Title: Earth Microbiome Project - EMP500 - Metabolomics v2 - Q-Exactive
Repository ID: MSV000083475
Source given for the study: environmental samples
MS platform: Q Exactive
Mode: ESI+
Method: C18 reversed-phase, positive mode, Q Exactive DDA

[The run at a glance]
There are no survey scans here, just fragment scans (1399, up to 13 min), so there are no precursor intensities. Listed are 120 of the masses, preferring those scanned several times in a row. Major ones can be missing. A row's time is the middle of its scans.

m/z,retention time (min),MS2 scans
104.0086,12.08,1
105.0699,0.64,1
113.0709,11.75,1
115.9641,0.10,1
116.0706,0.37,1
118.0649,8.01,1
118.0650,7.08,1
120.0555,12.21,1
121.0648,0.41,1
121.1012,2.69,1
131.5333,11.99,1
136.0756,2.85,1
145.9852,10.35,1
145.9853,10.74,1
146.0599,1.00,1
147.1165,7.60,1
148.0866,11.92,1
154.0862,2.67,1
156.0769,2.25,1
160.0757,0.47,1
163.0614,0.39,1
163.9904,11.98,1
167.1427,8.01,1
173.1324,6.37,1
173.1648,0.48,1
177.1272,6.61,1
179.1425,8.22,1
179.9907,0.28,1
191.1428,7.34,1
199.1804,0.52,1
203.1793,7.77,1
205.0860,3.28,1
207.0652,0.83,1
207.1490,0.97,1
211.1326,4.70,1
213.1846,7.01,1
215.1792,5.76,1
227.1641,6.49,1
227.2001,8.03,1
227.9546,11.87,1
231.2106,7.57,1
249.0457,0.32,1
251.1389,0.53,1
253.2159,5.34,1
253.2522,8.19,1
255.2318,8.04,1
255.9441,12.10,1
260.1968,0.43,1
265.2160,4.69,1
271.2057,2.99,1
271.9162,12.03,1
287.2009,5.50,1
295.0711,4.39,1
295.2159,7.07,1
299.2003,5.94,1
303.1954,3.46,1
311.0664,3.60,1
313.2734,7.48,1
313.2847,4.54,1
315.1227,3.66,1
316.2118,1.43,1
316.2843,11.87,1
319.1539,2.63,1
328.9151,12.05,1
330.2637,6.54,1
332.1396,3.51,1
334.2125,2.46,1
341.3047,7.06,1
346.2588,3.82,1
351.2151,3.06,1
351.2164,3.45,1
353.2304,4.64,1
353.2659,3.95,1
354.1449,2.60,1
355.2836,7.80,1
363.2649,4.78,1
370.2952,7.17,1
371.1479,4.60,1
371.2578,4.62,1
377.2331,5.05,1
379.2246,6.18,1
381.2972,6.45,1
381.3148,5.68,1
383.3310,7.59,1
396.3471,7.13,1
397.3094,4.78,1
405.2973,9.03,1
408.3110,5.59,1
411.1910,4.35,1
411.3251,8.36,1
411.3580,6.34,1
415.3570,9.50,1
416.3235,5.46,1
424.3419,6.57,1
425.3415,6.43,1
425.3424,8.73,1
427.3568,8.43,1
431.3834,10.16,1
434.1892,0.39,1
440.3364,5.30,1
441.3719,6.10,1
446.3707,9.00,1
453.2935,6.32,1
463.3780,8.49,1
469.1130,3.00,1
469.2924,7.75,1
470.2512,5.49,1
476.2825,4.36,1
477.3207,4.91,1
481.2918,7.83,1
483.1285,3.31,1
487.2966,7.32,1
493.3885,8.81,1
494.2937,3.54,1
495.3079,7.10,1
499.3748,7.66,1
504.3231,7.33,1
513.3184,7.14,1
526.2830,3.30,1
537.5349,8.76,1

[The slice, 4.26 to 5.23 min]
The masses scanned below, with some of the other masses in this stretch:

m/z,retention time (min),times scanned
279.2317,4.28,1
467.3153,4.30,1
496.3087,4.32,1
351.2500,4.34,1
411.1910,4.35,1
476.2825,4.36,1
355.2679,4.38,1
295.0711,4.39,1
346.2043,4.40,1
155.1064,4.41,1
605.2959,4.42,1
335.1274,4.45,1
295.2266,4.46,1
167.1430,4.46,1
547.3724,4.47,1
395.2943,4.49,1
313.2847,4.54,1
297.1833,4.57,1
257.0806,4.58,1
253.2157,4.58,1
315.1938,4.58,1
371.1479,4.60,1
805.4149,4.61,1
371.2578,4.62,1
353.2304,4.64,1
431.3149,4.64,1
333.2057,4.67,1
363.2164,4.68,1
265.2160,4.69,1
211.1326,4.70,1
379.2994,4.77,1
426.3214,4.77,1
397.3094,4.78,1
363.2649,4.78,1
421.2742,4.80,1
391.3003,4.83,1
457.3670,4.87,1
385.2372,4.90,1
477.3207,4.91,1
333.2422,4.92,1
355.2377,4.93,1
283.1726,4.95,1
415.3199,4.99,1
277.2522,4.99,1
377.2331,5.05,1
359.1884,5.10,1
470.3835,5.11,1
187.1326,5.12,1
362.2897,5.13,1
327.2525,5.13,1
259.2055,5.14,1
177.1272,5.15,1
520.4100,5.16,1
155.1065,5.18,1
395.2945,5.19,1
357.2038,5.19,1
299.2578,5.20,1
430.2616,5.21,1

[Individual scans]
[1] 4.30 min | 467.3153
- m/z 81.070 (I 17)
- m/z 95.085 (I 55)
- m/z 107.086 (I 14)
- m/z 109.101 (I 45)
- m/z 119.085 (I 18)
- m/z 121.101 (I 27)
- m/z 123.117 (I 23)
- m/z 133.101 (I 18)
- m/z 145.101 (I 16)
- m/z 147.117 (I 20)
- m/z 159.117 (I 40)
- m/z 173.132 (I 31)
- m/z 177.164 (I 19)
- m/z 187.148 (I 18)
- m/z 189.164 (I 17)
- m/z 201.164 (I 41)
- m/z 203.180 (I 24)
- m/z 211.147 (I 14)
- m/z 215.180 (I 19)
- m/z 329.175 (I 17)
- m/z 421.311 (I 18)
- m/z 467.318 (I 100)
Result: Neutral losses: CH2O2 to 421.311. Fragments with one fitting formula: 173.132 C13H17+, 159.117 C12H15+, 147.117 C11H15+, 145.101 C11H13+, 123.117 C9H15+, 119.085 C9H11+, 109.101 C8H13+, 107.086 C8H11+, 95.085 C7H11+, 81.070 C6H9+. Formula: undetermined. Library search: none.

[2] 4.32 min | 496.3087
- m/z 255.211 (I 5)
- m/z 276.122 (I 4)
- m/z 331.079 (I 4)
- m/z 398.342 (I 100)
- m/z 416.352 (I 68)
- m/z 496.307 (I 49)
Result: Likely formula C27H45NO5S ([M+H]+, ion C27H46NO5S+). Likely class: Steroids and steroid derivatives.
Peaks:
  255.211 = C19H27+
  276.122 = C15H18NO4+
  398.342 = C27H44NO+ (loss of H2O4S)
  416.352 = C27H46NO2+ (loss of SO3)
  496.307 = precursor
Chance of each structure for C27H45NO5S [M+H]+:
  13% CC1CCC2(NC1)OC1CC3C4CCC5CC(OS(=O)(=O)O)CCC5(C)C4CCC3(C)C1C2C (in silico)
  87% something else

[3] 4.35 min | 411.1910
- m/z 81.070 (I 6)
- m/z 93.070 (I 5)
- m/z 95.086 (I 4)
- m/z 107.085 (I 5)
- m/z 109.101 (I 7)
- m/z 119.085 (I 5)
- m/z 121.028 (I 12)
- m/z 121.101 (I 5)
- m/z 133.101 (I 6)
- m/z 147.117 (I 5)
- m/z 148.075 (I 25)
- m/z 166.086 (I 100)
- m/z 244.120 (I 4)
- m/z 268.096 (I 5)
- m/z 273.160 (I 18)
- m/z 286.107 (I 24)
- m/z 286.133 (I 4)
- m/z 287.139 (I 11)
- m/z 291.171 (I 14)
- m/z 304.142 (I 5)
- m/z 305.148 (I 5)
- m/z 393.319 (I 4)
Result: Ion formula probably C23H27N2O5+.
Peaks:
  81.070 = C6H9+
  93.070 = C7H9+
  95.086 = C7H11+
  107.085 = C8H11+
  109.101 = C8H13+
  119.085 = C9H11+
  121.028 = C7H5O2+
  147.117 = C11H15+
  148.075 = C9H10NO+
  166.086 = C9H12NO2+
  268.096 = C16H14NO3+
  273.160 = C16H21N2O2+
  286.107 = C16H16NO4+
  287.139 = C16H19N2O3+
  291.171 = C16H23N2O3+
  305.148 = C16H21N2O4+

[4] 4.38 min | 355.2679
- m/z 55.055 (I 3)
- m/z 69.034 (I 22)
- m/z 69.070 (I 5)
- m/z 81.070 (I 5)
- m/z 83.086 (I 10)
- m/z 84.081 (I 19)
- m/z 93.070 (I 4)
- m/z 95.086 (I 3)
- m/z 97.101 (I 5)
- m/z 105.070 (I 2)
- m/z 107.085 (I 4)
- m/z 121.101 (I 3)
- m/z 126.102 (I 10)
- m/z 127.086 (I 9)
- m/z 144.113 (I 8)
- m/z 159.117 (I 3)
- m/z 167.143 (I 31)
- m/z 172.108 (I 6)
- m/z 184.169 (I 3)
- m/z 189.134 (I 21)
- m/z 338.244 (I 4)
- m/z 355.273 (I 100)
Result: Fragments with one fitting formula: 167.143 C11H19O+, 144.113 C6H14N3O+, 127.086 C6H11N2O+, 126.102 C6H12N3+, 107.085 C8H11+, 105.070 C8H9+, 97.101 C7H13+, 95.086 C7H11+, 93.070 C7H9+, 84.081 C5H10N+, 83.086 C6H11+, 81.070 C6H9+, 69.070 C5H9+, 69.034 C4H5O+, 55.055 C4H7+. Possible markers: 84.081 (lysine or pipecolate immonium). Formula: undetermined. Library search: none.

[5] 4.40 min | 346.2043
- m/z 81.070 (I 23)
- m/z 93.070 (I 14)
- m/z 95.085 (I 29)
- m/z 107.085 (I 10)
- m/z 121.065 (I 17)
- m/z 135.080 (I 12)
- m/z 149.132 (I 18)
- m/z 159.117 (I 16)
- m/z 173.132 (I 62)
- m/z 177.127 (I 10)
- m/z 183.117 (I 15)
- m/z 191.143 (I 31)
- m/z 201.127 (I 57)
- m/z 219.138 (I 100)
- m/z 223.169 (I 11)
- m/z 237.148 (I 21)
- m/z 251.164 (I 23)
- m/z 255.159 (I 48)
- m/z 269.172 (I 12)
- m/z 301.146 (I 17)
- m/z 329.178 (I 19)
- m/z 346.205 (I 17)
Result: The ion is best explained as C17H32NO4S+.
Peaks:
  81.070 = C6H9+
  93.070 = C7H9+
  95.085 = C7H11+
  107.085 = C8H11+
  121.065 = C8H9O+
  135.080 = C9H11O+
  149.132 = C11H17+
  159.117 = C12H15+
  173.132 = C13H17+
  177.127 = C12H17O+
  183.117 = C14H15+
  191.143 = C13H19O+
  201.127 = C14H17O+
  219.138 = C14H19O2+
  223.169 = C14H23O2+
  237.148 = C14H21O3+
  251.164 = C15H23O3+
  255.159 = C14H23O4+ (loss of C3H9NS)
  301.146 = C15H25O4S+ (loss of C2H7N)
  329.178 = C17H29O4S+ (loss of NH3)
  346.205 = precursor

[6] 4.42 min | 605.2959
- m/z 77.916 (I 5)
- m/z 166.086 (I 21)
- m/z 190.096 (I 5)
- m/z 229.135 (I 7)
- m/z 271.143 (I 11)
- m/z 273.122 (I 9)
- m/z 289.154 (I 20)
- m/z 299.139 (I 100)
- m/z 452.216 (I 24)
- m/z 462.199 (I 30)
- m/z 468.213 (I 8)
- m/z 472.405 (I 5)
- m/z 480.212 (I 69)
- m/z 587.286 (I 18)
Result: Likely formula C33H40N4O7 ([M+H]+, ion C33H41N4O7+). Likely class: Tetrapyrroles and derivatives.
Peaks:
  166.086 = C9H12NO2+
  190.096 = C10H12N3O+
  271.143 = C16H19N2O2+
  289.154 = C16H21N2O3+
  299.139 = C17H19N2O3+
  468.213 = C25H30N3O6+
  480.212 = C26H30N3O6+
  587.286 = C33H39N4O6+ (loss of H2O)

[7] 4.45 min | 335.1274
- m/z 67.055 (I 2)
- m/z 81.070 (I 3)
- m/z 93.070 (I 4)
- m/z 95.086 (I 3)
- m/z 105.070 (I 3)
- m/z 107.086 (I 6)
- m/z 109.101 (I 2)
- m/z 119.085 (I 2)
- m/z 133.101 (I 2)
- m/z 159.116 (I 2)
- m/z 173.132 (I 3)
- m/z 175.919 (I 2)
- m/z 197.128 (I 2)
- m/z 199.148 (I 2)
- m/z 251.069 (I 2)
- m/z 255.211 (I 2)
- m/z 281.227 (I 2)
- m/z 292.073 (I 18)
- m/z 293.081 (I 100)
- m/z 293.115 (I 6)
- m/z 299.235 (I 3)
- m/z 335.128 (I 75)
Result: Ion formula C21H19O4+; adduct and structure open.
Peaks:
  107.086 = C8H11+
  292.073 = C18H12O4+•
  293.081 = C18H13O4+ (loss of C3H6)
  335.128 = precursor

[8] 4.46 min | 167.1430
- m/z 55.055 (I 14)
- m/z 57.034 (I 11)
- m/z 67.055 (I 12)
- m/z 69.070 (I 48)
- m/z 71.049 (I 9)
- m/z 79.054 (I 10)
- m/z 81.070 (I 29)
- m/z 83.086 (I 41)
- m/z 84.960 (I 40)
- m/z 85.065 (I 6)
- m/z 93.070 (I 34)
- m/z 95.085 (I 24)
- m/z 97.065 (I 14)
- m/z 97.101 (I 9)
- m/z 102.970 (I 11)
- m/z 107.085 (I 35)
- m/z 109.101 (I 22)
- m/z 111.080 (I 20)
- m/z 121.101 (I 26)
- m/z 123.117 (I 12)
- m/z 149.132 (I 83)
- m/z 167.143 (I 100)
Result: Level 3: related to the [M+H-H2O]+ ion of Citronellic acid, CC(C)=CCCC(C)CC(=O)O, with +CH2 (+14.0157 Da). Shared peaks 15, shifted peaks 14. Ion formula C11H19O+. Suggests one more CH2 (methylated form or homolog).
Peaks:
  55.055 = C4H7+
  57.034 = C3H5O+
  67.055 = C5H7+
  69.070 = C5H9+ (loss of C6H10O)
  71.049 = C4H7O+ (loss of C7H12)
  79.054 = C6H7+ (loss of C5H12O)
  81.070 = C6H9+ (loss of C5H10O)
  83.086 = C6H11+ (loss of C5H8O)
  85.065 = C5H9O+ (loss of C6H10)
  93.070 = C7H9+ (loss of C4H10O)
  95.085 = C7H11+ (loss of C4H8O)
  97.065 = C6H9O+ (loss of C5H10)
  97.101 = C7H13+ (loss of C4H6O)
  107.085 = C8H11+ (loss of C3H8O)
  109.101 = C8H13+ (loss of C3H6O)
  111.080 = C7H11O+ (loss of C4H8)
  123.117 = C9H15+ (loss of C2H4O)
  149.132 = C11H17+ (loss of H2O)
  167.143 = precursor

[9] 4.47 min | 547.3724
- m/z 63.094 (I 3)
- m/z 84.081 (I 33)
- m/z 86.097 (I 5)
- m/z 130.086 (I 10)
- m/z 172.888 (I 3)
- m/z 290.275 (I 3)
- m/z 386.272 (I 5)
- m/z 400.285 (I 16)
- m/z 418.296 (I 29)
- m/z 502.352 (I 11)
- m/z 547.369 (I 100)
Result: Fragments with one fitting formula: 130.086 C6H12NO2+, 86.097 C5H12N+, 84.081 C5H10N+. Possible markers: 84.081 (lysine or pipecolate immonium). Formula candidates: C31H51N2O6+ 0.11. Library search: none.

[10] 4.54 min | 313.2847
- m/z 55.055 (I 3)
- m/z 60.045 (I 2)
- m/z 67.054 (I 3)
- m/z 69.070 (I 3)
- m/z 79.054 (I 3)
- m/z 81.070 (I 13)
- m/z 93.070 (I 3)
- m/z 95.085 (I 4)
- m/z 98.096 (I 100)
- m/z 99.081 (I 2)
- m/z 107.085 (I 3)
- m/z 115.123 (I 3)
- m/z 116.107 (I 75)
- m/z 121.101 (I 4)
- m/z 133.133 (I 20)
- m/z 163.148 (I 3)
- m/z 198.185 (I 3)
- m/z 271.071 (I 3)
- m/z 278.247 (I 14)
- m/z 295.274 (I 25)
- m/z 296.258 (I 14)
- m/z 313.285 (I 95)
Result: Ion formula C18H37N2O2+; adduct and structure open.
Peaks:
  81.070 = C6H9+
  95.085 = C7H11+
  98.096 = C6H12N+
  116.107 = C6H14NO+
  133.133 = C6H17N2O+
  278.247 = C18H32NO+ (loss of H2O + NH3)
  295.274 = C18H35N2O+ (loss of H2O)
  296.258 = C18H34NO2+ (loss of NH3)
  313.285 = precursor

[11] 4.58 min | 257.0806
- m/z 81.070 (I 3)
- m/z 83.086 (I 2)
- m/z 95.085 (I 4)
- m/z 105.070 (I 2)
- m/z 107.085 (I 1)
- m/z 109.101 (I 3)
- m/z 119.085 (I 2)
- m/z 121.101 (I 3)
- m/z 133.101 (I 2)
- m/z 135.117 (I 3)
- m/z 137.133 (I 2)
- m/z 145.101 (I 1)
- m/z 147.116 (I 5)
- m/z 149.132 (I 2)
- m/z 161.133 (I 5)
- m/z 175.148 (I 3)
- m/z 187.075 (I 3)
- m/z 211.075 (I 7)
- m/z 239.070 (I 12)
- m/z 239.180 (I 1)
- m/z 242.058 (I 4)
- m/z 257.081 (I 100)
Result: Ion formula C15H13O4+; adduct and structure open.

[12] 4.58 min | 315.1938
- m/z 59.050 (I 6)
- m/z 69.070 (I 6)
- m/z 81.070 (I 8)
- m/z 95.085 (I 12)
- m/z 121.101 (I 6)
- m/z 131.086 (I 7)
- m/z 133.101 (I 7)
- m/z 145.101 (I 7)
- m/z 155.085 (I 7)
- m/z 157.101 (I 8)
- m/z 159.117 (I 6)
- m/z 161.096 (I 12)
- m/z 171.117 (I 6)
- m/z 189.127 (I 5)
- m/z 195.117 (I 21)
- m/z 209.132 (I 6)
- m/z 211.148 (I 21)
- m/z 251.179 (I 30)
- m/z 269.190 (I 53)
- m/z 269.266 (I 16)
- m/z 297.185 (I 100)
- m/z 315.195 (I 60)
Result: Likely formula C20H26O3 ([M+H]+, ion C20H27O3+). Likely class: Prenol lipids.
Peaks:
  59.050 = C3H7O+
  69.070 = C5H9+
  81.070 = C6H9+
  95.085 = C7H11+
  131.086 = C10H11+
  145.101 = C11H13+
  155.085 = C12H11+
  157.101 = C12H13+
  159.117 = C12H15+
  161.096 = C11H13O+
  171.117 = C13H15+
  189.127 = C13H17O+
  195.117 = C15H15+
  209.132 = C16H17+
  211.148 = C16H19+
  251.179 = C19H23+ (loss of CH2O2 + H2O)
  269.190 = C19H25O+ (loss of CH2O2)
  297.185 = C20H25O2+ (loss of H2O)
  315.195 = precursor
Chance of each structure:
  12% CC(C)(O)c1ccc2c(c1)C(O)CC1C(C)(C(=O)O)CCCC21C as [M+H-H2O]+
  5% 15-Hydroxy-6-en-dehydroabietic acid, CC(C)(O)c1ccc2c(c1)C=CC1C(C)(C(=O)O)CCCC21C as [M+H]+
  83% something else

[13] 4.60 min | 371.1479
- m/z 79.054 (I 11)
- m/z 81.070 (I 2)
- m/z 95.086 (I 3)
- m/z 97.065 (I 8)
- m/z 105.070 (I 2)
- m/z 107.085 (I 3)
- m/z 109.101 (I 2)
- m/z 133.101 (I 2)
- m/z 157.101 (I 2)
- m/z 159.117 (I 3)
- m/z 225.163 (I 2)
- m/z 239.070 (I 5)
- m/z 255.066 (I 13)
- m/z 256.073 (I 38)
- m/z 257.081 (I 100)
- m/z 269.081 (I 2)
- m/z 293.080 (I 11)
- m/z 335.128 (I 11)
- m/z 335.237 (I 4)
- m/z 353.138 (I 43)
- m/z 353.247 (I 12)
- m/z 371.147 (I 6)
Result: Ion formula probably C21H23O6+.
Peaks:
  79.054 = C6H7+
  97.065 = C6H9O+
  239.070 = C15H11O3+
  255.066 = C15H11O4+
  256.073 = C15H12O4+•
  257.081 = C15H13O4+
  293.080 = C18H13O4+
  335.128 = C21H19O4+ (loss of 2 H2O)
  353.138 = C21H21O5+ (loss of H2O)
  371.147 = precursor

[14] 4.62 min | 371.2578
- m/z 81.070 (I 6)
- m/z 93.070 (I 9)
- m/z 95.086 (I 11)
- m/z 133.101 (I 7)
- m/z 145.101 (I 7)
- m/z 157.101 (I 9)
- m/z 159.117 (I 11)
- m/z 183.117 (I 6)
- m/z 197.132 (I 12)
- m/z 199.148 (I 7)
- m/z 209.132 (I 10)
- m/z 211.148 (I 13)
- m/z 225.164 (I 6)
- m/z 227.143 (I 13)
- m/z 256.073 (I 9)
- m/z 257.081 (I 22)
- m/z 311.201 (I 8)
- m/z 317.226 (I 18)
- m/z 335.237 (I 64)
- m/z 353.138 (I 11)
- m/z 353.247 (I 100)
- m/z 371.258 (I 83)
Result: Level 3: related to the [M+H-H2O]+ ion of Hyodeoxycholic acid, CC(CCC(=O)O)C1CCC2C3CC(O)C4CC(O)CCC4(C)C3CCC12C, with -H4 (-4.0313 Da). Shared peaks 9, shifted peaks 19. Ion formula C24H35O3+. The scaffold is a hypothesis.
Peaks:
  81.070 = C6H9+
  93.070 = C7H9+
  95.086 = C7H11+
  145.101 = C11H13+
  157.101 = C12H13+
  159.117 = C12H15+
  183.117 = C14H15+
  197.132 = C15H17+
  199.148 = C15H19+
  211.148 = C16H19+
  225.164 = C17H21+
  317.226 = C24H29+ (loss of 3 H2O)
  335.237 = C24H31O+ (loss of 2 H2O)
  353.247 = C24H33O2+ (loss of H2O)
  371.258 = precursor

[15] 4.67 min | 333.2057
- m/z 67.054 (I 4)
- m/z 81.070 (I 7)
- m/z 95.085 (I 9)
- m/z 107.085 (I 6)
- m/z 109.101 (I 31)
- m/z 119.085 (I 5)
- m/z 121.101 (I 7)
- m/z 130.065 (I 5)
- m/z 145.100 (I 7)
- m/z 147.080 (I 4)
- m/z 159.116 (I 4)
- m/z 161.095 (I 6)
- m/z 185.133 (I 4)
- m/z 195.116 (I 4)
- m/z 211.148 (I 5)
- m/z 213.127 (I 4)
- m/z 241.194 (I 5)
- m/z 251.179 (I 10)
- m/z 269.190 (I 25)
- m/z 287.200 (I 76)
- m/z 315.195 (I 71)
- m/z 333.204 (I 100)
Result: Level 3: related to the [M+H]+ ion of Steviol, C=C1CC23CCC4C(C)(C(=O)O)CCCC4(C)C2CCC1(O)C3, with +O -H2 (+13.9793 Da). 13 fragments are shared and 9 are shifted. That gives C20H28O4 ([M+H]+). The formula is firmer than the structure.
Peaks:
  81.070 = C6H9+
  95.085 = C7H11+
  107.085 = C8H11+
  109.101 = C8H13+
  119.085 = C9H11+
  145.100 = C11H13+
  147.080 = C10H11O+
  159.116 = C12H15+
  161.095 = C11H13O+
  185.133 = C14H17+
  213.127 = C15H17O+
  241.194 = C18H25+ (loss of C2H4O4)
  269.190 = C19H25O+ (loss of CH2O2 + H2O)
  287.200 = C19H27O2+ (loss of CH2O2)
  315.195 = C20H27O3+ (loss of H2O)
  333.204 = precursor

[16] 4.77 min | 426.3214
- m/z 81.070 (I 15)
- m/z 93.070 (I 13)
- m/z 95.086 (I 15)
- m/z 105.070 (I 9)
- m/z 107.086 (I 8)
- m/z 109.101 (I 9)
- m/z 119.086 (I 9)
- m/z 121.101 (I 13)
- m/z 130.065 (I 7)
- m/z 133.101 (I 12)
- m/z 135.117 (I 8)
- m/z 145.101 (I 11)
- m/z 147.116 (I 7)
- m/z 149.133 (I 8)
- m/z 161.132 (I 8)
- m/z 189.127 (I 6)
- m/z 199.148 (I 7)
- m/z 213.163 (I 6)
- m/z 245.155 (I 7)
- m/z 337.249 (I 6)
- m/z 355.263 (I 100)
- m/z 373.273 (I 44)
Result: Tentative: cholic acid (C24H40O5, [M+NH4]+), CC(CCC(=O)O)C1CCC2C3C(O)CC4CC(O)CCC4(C)C3CC(O)C12C, or a close isomer. Class: Lipids and lipid-like molecules > Steroids and steroid derivatives.
Peaks:
  81.070 = C6H9+
  93.070 = C7H9+
  95.086 = C7H11+
  105.070 = C8H9+
  107.086 = C8H11+
  109.101 = C8H13+
  119.086 = C9H11+
  145.101 = C11H13+
  147.116 = C11H15+
  161.132 = C12H17+
  199.148 = C15H19+
  213.163 = C16H21+
  355.263 = C24H35O2+
  373.273 = C24H37O3+ (loss of 2 H2O + NH3)

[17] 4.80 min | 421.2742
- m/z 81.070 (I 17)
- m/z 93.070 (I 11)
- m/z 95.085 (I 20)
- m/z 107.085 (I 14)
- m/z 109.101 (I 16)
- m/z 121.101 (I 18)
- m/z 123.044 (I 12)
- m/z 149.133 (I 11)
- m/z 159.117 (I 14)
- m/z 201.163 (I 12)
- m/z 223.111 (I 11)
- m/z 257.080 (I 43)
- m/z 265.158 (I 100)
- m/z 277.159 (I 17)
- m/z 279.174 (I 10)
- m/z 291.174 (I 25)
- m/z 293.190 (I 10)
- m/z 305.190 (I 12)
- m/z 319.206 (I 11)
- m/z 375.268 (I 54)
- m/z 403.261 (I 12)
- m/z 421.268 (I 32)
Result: Ion formula probably C28H37O3+.
Peaks:
  81.070 = C6H9+
  93.070 = C7H9+
  95.085 = C7H11+
  107.085 = C8H11+
  109.101 = C8H13+
  123.044 = C7H7O2+
  149.133 = C11H17+
  159.117 = C12H15+
  201.163 = C15H21+
  223.111 = C16H15O+
  265.158 = C19H21O+
  277.159 = C20H21O+
  279.174 = C20H23O+
  291.174 = C21H23O+
  293.190 = C21H25O+
  305.190 = C22H25O+
  319.206 = C23H27O+
  375.268 = C27H35O+ (loss of CH2O2)

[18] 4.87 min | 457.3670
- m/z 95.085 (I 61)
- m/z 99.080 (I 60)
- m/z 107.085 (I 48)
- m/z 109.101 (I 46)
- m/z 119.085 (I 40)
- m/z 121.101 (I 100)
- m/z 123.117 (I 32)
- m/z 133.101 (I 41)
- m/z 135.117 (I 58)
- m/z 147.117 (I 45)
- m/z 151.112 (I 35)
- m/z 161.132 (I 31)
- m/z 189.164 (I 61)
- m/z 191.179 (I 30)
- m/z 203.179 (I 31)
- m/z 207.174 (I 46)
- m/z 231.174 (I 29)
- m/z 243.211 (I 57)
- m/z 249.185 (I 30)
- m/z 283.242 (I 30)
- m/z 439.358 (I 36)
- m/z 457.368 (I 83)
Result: Level 3: related to the [M+H]+ ion of 22-Hydoxy-2-hopen-1-one, CC(C)(O)C1CCC2(C)C1CCC1(C)C2CCC2C3(C)C(=O)C=CC(C)(C)C3CCC21C, with +O (+15.9949 Da). 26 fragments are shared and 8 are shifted. Ion C30H49O3+, neutral C30H48O3. Suggests an extra oxygen (hydroxylated or oxidized form). The link is tentative.
Peaks:
  95.085 = C7H11+
  99.080 = C6H11O+
  107.085 = C8H11+
  109.101 = C8H13+
  119.085 = C9H11+
  123.117 = C9H15+
  147.117 = C11H15+
  151.112 = C10H15O+
  161.132 = C12H17+
  189.164 = C14H21+
  191.179 = C14H23+
  203.179 = C15H23+
  207.174 = C14H23O+
  231.174 = C16H23O+
  249.185 = C16H25O2+
  439.358 = C30H47O2+ (loss of H2O)
  457.368 = precursor

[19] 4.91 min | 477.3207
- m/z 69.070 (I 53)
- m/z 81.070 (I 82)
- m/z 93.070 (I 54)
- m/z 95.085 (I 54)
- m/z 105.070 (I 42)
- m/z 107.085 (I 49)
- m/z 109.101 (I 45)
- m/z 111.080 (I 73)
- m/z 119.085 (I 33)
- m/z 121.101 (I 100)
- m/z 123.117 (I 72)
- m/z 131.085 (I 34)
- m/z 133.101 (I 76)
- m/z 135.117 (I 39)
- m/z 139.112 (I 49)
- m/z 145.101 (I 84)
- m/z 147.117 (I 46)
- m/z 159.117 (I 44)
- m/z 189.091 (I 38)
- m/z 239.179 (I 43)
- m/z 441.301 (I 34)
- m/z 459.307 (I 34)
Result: Ion formula C28H45O6+; adduct and structure open.
Peaks:
  69.070 = C5H9+
  81.070 = C6H9+
  93.070 = C7H9+
  95.085 = C7H11+
  105.070 = C8H9+
  107.085 = C8H11+
  109.101 = C8H13+
  111.080 = C7H11O+
  119.085 = C9H11+
  123.117 = C9H15+
  131.085 = C10H11+
  139.112 = C9H15O+
  145.101 = C11H13+
  147.117 = C11H15+
  159.117 = C12H15+
  189.091 = C12H13O2+
  239.179 = C18H23+
  441.301 = C28H41O4+ (loss of 2 H2O)

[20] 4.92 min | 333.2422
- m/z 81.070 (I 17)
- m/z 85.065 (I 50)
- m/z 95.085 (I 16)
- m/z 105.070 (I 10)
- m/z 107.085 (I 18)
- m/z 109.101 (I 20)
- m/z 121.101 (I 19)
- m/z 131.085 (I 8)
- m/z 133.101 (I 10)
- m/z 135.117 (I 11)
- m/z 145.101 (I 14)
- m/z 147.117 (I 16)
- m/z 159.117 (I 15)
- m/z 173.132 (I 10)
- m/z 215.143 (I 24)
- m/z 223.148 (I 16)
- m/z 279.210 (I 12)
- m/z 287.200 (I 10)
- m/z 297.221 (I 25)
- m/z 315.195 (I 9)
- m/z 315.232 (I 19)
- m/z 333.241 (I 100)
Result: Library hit: Alfaxalone; C21H32O3; [M+H]+; CC(=O)C1CCC2C3CCC4CC(O)CCC4(C)C3C(=O)CC12C. Compound class: Steroids and steroid derivatives.
Peaks:
  81.070 = C6H9+
  85.065 = C5H9O+
  95.085 = C7H11+
  105.070 = C8H9+
  107.085 = C8H11+
  109.101 = C8H13+
  131.085 = C10H11+
  145.101 = C11H13+
  147.117 = C11H15+
  159.117 = C12H15+
  173.132 = C13H17+
  215.143 = C15H19O+
  279.210 = C21H27+ (loss of 3 H2O)
  297.221 = C21H29O+ (loss of 2 H2O)
  315.232 = C21H31O2+ (loss of H2O)
  333.241 = precursor

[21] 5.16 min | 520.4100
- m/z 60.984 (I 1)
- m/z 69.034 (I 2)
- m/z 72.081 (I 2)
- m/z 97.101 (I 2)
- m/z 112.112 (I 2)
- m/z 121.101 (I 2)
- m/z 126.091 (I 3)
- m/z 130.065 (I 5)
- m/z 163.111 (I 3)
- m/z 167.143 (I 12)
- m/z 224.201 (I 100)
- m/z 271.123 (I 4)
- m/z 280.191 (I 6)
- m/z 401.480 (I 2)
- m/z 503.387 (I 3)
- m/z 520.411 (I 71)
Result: Best formula C30H53N3O4 as [M+H]+; not identified further.
Peaks:
  130.065 = C9H8N+
  167.143 = C11H19O+
  224.201 = C14H26NO+
  280.191 = C16H26NO3+
  520.411 = precursor

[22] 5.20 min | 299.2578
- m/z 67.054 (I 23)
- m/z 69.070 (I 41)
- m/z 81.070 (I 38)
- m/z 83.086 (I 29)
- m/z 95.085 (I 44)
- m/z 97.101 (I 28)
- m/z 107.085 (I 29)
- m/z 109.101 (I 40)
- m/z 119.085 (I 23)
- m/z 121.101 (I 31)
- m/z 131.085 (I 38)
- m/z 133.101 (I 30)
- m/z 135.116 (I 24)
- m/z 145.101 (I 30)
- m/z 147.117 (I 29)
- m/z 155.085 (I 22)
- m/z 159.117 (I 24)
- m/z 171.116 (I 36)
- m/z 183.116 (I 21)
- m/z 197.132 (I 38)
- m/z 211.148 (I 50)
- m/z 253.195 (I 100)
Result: Ion formula C18H35O3+; adduct and structure open.
Peaks:
  67.054 = C5H7+
  69.070 = C5H9+
  81.070 = C6H9+
  83.086 = C6H11+
  95.085 = C7H11+
  97.101 = C7H13+
  107.085 = C8H11+
  109.101 = C8H13+
  119.085 = C9H11+
  131.085 = C10H11+
  145.101 = C11H13+
  147.117 = C11H15+
  159.117 = C12H15+
Chance of each structure for C18H34O3 [M+H]+:
  11% FA 18:1+1O, CCCCCCCCC1OC1CCCCCCCC(=O)O
  89% something else

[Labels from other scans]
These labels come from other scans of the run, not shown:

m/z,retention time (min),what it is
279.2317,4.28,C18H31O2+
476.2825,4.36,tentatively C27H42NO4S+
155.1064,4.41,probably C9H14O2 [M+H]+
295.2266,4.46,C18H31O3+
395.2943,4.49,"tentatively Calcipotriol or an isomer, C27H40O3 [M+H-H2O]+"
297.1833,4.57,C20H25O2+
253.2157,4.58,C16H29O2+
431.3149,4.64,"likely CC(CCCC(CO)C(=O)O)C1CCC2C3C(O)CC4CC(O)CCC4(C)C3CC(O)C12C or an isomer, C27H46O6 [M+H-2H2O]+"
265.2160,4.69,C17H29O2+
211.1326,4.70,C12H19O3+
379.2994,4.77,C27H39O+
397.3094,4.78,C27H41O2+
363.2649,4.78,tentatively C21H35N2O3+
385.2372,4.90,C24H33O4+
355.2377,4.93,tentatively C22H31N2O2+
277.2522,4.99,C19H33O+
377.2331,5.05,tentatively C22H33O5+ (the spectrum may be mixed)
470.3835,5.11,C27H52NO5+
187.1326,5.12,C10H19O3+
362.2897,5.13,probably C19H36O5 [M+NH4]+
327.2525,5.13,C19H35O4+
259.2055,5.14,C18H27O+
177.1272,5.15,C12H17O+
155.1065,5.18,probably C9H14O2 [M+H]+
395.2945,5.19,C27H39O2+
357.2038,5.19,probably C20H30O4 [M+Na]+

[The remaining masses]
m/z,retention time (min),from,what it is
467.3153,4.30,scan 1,unlabelled
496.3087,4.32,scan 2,probably C27H45NO5S [M+H]+
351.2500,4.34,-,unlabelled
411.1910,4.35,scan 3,tentatively C23H27N2O5+
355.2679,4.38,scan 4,unlabelled
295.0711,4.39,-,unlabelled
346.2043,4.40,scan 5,C17H32NO4S+
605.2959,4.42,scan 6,probably C33H40N4O7 [M+H]+
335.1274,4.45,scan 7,C21H19O4+
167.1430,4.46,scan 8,C11H19O+
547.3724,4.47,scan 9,unlabelled
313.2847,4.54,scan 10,C18H37N2O2+
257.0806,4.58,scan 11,probably C15H13O4+
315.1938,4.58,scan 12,probably C20H26O3 [M+H]+
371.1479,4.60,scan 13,tentatively C21H23O6+
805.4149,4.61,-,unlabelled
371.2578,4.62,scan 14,C24H35O3+
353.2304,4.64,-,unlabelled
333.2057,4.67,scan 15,probably C20H28O4 [M+H]+
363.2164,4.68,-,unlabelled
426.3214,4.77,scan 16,"tentatively cholic acid or an isomer, C24H40O5 [M+NH4]+"
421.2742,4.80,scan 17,tentatively C28H37O3+
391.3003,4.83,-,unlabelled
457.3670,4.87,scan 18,probably C30H48O3 [M+H]+
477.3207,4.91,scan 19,C28H45O6+
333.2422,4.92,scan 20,"putatively Alfaxalone, C21H32O3 [M+H]+"
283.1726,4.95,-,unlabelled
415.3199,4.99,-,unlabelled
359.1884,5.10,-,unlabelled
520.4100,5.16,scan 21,probably C30H53N3O4 [M+H]+
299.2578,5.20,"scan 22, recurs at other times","C18H35O3+ (perhaps background, or a peak's tail)"
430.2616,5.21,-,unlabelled